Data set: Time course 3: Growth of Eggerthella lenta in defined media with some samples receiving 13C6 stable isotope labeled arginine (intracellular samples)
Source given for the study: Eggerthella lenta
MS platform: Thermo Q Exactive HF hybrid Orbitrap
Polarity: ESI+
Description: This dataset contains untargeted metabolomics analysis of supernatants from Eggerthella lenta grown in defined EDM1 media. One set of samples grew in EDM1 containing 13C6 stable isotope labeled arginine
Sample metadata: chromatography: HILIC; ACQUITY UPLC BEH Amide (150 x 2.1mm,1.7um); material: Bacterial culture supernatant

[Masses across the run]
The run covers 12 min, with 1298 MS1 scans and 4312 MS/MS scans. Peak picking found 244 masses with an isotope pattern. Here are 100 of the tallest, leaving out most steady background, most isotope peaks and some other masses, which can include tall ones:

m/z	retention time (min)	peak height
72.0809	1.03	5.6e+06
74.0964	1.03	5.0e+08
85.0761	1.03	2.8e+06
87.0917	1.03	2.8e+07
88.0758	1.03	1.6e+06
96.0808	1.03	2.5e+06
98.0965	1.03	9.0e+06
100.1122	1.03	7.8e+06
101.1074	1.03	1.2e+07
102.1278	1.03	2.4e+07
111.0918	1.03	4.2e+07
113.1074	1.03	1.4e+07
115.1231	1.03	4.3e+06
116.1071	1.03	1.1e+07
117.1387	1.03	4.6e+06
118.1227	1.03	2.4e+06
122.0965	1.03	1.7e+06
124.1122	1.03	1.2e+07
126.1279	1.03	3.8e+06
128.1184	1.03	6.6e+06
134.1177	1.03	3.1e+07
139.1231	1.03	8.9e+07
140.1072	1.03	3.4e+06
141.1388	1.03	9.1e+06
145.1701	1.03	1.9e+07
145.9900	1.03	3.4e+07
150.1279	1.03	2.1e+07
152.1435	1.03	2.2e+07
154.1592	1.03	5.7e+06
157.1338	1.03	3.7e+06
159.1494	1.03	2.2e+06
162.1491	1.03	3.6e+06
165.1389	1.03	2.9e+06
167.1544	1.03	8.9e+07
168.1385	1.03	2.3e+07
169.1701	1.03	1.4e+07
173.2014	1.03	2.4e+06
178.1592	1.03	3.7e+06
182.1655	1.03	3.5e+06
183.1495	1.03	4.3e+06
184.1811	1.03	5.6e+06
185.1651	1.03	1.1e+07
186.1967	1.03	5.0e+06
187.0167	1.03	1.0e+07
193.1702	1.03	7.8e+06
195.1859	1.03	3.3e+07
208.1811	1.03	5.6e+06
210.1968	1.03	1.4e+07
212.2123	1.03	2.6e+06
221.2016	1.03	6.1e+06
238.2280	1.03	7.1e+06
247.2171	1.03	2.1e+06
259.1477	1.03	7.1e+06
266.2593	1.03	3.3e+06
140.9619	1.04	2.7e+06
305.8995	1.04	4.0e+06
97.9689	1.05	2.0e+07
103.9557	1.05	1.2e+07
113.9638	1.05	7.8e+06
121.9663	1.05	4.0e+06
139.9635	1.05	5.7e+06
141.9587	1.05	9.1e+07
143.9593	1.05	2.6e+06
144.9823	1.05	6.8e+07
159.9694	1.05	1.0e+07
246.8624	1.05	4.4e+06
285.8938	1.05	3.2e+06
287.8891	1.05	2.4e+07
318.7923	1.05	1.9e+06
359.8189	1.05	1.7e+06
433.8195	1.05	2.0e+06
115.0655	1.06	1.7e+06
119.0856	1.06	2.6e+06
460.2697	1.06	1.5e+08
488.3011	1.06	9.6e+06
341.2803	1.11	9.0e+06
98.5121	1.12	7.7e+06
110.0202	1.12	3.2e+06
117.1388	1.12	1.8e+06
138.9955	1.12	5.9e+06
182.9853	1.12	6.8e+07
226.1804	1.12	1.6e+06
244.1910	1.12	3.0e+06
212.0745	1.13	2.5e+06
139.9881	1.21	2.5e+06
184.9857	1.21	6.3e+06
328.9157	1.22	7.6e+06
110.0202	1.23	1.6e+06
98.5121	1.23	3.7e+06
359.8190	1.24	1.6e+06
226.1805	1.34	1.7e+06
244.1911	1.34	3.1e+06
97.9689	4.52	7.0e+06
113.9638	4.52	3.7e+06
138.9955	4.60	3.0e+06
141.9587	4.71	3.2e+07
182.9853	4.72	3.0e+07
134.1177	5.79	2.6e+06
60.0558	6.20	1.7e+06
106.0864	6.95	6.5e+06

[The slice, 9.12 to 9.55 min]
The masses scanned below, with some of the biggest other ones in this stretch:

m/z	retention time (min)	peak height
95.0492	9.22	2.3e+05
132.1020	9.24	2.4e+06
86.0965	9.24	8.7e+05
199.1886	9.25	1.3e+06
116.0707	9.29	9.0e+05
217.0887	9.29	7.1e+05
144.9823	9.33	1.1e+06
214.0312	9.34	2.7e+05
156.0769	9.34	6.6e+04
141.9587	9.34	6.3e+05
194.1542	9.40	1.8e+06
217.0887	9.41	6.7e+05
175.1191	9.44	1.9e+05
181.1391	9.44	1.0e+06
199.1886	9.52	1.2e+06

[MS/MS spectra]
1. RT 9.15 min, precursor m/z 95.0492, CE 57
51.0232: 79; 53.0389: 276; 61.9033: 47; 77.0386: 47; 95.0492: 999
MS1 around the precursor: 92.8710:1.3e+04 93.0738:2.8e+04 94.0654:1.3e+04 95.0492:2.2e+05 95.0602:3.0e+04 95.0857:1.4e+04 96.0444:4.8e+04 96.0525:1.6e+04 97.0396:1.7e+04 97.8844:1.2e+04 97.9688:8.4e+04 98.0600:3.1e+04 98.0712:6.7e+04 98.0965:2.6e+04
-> Ion formula C6H7O+; adduct and structure open. Possibly formed in the source. Estimated probability 0.98.
Peak assignments:
- 51.0232 = C4H3+
- 53.0389 = C4H5+
- 77.0386 = C6H5+
- 95.0492 = C6H7O+ precursor

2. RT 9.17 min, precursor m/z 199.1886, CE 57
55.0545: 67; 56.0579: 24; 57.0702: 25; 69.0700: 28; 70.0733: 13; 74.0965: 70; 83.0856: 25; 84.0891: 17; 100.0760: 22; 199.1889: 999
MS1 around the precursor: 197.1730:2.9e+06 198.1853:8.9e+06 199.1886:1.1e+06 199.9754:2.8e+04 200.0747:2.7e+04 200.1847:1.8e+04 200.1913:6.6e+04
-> [M+H]+ of C12H23NO; best candidate, uncertain: Azacyclotridecan-2-one, O=C1CCCCCCCCCCCN1. What was isolated is the M+1 isotope of that ion. Estimated probability 0.58.

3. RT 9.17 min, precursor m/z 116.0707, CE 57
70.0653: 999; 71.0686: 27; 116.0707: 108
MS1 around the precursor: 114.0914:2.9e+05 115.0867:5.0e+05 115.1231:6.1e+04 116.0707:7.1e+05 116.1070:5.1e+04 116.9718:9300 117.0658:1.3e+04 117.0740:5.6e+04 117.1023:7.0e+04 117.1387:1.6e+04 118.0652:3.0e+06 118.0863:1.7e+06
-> Ion C5H10NO2+, likely [M+H]+ of C5H9NO2; structure open. Estimated probability 0.75. Class: Carboxylic acids and derivatives.
Chance of each structure for C5H9NO2 [M+H]+:
- Proline, O=C(O)C1CCCN1 (0.36)
- Allylglycine, C=CCC(N)C(=O)O (0.03)
- none of these (0.61)
Peak assignments:
- 70.0653 = C4H8N+
- 116.0707 = C5H10NO2+ precursor

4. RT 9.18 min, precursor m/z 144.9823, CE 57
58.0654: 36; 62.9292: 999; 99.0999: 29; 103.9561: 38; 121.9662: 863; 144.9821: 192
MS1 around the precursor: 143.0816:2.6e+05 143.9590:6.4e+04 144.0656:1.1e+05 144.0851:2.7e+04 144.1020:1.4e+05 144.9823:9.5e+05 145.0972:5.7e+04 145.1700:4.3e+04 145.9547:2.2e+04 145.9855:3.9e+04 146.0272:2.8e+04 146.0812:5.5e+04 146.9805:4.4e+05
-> Likely inorganic or metal-containing ion. Estimated probability 0.80.

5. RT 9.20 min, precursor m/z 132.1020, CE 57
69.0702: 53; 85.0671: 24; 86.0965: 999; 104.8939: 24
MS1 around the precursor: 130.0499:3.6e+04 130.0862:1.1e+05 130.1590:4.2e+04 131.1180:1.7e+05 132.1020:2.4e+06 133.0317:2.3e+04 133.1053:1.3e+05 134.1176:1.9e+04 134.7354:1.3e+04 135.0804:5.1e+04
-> Ion C6H14NO2+, likely [M+H]+ of C6H13NO2; structure open. Estimated probability 0.87. Class: Carboxylic acids and derivatives.
Peak assignments:
- 69.0702 = C5H9+
- 86.0965 = C5H12N+

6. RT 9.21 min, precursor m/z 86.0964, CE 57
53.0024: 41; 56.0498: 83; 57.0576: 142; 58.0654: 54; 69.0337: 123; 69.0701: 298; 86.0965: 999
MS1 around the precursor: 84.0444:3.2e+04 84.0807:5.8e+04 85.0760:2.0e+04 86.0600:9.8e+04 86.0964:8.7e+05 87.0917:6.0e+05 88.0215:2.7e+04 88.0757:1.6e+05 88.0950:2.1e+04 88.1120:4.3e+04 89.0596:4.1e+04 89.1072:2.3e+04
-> Ion C5H12N+, likely [M+H]+ of C5H11N; structure open. Estimated probability 0.80.
Chance of each structure for C5H11N [M+H]+:
- pentan-2-imine, CCCC(C)=N (0.07)
- Piperidine, C1CCNCC1 (0.07)
- none of these (0.86)
Peak assignments:
- 56.0498 = C3H6N+
- 58.0654 = C3H8N+
- 69.0701 = C5H9+
- 86.0965 = C5H12N+ precursor

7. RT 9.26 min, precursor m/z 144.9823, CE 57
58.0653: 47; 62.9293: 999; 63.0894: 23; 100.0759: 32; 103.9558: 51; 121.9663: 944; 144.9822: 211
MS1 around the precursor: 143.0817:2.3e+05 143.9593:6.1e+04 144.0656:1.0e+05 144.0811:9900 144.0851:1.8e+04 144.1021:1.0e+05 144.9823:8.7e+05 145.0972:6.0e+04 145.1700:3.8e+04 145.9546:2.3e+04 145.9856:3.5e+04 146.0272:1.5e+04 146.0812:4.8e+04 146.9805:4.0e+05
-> Likely inorganic or metal-containing ion. Estimated probability 0.80.

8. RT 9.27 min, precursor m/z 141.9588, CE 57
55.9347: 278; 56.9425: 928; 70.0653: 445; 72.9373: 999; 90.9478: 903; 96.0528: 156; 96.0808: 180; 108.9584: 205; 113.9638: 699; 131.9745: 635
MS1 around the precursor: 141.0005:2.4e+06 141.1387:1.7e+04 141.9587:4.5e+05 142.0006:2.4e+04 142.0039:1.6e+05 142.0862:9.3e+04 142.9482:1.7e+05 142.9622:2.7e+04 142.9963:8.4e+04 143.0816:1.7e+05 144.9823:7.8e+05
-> Likely inorganic or metal-containing ion. Estimated probability 0.80.

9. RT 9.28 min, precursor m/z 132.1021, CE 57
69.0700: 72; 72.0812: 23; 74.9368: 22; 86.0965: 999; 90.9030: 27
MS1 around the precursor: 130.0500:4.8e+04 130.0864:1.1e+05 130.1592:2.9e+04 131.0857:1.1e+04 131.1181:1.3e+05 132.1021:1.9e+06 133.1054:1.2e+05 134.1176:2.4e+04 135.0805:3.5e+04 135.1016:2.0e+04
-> Tentatively Leucine, CC(C)CC(N)C(=O)O or a related isomer (C6H13NO2, [M+H]+). Estimated probability 0.55. Class: Carboxylic acids and derivatives.
Peak assignments:
- 69.0700 = C5H9+
- 86.0965 = C5H12N+

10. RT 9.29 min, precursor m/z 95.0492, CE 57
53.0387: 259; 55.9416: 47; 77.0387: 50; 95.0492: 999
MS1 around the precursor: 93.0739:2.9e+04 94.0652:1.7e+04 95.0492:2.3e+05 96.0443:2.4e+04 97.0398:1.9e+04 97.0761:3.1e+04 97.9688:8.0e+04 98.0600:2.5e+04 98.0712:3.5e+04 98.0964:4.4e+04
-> Ion C6H7O+, likely [M+H]+ of C6H6O; structure open. Estimated probability 0.73.
Chance of each structure for C6H6O [M+H]+:
- 4-ethylidenecyclobut-2-en-1-one, CC=C1C=CC1=O (0.22)
- 6-methyl-3,4-didehydro-2H-pyran, CC1=CC#CCO1 (0.08)
- bicyclo[2.2.0]hex-5-en-2-one, O=C1CC2C=CC12 (0.07)
- none of these (0.63)
Peak assignments:
- 53.0387 = C4H5+
- 77.0387 = C6H5+
- 95.0492 = C6H7O+ precursor

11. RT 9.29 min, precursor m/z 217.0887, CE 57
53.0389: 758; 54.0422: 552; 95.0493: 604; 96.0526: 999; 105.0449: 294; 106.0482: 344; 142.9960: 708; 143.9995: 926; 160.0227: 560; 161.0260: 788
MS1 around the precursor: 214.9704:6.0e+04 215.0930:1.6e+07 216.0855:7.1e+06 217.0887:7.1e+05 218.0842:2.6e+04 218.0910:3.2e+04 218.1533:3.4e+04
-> Probably not a sample metabolite as such: magnesium adduct ion, MgC4H16N3O4Na+. Estimated probability 0.55.

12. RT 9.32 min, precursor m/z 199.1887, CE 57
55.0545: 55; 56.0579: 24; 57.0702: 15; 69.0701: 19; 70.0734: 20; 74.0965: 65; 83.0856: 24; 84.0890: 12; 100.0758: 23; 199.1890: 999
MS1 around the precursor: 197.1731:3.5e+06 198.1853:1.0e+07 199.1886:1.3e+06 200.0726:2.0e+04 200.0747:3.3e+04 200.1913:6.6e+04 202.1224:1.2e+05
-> Small ions: 74.0965 C4H12N+.

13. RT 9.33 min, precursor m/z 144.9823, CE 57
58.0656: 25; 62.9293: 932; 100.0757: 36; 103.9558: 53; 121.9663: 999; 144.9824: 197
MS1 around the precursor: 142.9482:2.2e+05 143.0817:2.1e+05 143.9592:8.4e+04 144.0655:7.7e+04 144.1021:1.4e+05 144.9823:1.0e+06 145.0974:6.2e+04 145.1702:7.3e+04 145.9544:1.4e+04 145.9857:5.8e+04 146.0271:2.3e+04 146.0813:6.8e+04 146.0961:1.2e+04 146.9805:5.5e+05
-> Likely inorganic or metal-containing ion. Estimated probability 0.80.

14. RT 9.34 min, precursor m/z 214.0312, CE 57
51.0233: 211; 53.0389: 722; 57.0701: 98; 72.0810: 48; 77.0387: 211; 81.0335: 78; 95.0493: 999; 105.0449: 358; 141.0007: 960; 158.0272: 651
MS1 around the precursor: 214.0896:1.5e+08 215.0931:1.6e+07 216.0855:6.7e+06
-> Not annotated. The spectrum may be mixed.

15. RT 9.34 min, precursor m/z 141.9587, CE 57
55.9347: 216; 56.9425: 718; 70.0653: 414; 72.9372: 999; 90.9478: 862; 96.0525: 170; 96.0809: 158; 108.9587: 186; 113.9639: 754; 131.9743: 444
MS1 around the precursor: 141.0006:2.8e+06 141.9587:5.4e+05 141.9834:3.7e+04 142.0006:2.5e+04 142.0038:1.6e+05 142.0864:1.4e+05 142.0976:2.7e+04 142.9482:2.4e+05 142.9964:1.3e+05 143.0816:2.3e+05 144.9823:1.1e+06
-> Likely inorganic or metal-containing ion. Estimated probability 0.80.

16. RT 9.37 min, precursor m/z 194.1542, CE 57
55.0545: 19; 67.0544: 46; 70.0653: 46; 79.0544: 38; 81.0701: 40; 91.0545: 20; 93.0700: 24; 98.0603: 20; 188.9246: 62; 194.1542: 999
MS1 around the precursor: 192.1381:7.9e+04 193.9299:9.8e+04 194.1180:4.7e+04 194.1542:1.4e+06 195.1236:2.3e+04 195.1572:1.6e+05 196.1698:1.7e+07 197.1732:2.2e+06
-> Ion formula C12H20NO+; adduct and structure open. Estimated probability 0.99.
Peak assignments:
- 55.0545 = C4H7+
- 67.0544 = C5H7+
- 70.0653 = C4H8N+
- 79.0544 = C6H7+
- 81.0701 = C6H9+
- 91.0545 = C7H7+
- 93.0700 = C7H9+
- 98.0603 = C5H8NO+
- 194.1542 = C12H20NO+ precursor

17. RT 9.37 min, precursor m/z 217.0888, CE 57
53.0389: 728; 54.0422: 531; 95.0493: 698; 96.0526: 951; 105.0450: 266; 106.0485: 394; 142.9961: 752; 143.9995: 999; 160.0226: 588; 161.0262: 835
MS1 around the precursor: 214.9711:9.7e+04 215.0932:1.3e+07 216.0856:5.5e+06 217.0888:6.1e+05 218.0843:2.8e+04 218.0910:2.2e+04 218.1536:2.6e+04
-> Probably not a sample metabolite as such: magnesium adduct ion, MgC4H16N3O4Na+. Estimated probability 0.55.

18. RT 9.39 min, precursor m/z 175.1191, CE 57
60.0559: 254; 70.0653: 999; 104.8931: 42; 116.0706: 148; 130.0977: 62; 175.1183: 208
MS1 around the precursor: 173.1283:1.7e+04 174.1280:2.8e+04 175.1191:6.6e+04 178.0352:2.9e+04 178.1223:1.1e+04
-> [M+H]+ of C6H14N4O2; best candidate, uncertain: Arginine, NC(N)=NCCCC(N)C(=O)O. Estimated probability 0.68. Class: Carboxylic acids and derivatives.
Chance of each structure for C6H14N4O2 [M+H]+:
- Arginine, NC(N)=NCCCC(N)C(=O)O (0.68)
- none of these (0.32)
Peak assignments:
- 70.0653 = C4H8N+
- 116.0706 = C5H10NO2+
- 130.0977 = C5H12N3O+
- 175.1183 = C6H15N4O2+ precursor

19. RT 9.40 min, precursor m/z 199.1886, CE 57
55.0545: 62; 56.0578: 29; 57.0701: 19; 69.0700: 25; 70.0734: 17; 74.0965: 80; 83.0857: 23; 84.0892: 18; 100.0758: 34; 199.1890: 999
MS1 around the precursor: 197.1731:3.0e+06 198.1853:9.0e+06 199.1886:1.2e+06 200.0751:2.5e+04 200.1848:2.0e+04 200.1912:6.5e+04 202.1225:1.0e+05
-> Small ions: 74.0965 C4H12N+.

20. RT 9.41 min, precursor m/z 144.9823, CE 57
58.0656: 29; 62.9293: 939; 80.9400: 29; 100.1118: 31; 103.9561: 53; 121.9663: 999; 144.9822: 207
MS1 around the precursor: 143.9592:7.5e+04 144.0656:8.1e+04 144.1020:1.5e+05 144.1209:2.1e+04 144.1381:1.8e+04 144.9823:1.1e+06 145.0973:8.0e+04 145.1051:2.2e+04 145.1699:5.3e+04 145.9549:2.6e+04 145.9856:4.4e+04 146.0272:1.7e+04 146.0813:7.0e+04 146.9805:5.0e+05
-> Likely inorganic or metal-containing ion. Estimated probability 0.80.

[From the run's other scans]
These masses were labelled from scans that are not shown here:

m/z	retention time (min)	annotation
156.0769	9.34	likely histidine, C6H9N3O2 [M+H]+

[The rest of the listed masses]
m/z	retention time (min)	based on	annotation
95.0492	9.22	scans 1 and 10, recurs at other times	probably C6H6O [M+H]+ (perhaps background, or a peak's tail)
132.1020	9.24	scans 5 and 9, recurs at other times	tentatively Leucine or an isomer, C6H13NO2 [M+H]+ (perhaps background, or a peak's tail)
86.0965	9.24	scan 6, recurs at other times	probably C5H11N [M+H]+ (perhaps background, or a peak's tail)
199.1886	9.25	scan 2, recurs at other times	perhaps an isotope peak of C12H24NO+ (perhaps background, or a peak's tail)
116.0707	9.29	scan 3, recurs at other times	probably C5H9NO2 [M+H]+ (perhaps background, or a peak's tail)
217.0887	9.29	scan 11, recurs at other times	probably a magnesium adduct ion (perhaps background, or a peak's tail)
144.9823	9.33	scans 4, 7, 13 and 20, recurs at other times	probably an inorganic or metal-containing ion (perhaps background, or a peak's tail)
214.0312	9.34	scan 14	unlabelled
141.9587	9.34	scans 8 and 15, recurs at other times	probably an inorganic or metal-containing ion (perhaps background, or a peak's tail)
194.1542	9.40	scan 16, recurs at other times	C12H20NO+ (perhaps background, or a peak's tail)
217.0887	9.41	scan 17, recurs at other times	probably a magnesium adduct ion (perhaps background, or a peak's tail)
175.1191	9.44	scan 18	tentatively Arginine, C6H14N4O2 [M+H]+
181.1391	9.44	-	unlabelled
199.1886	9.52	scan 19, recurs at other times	unlabelled (perhaps background, or a peak's tail)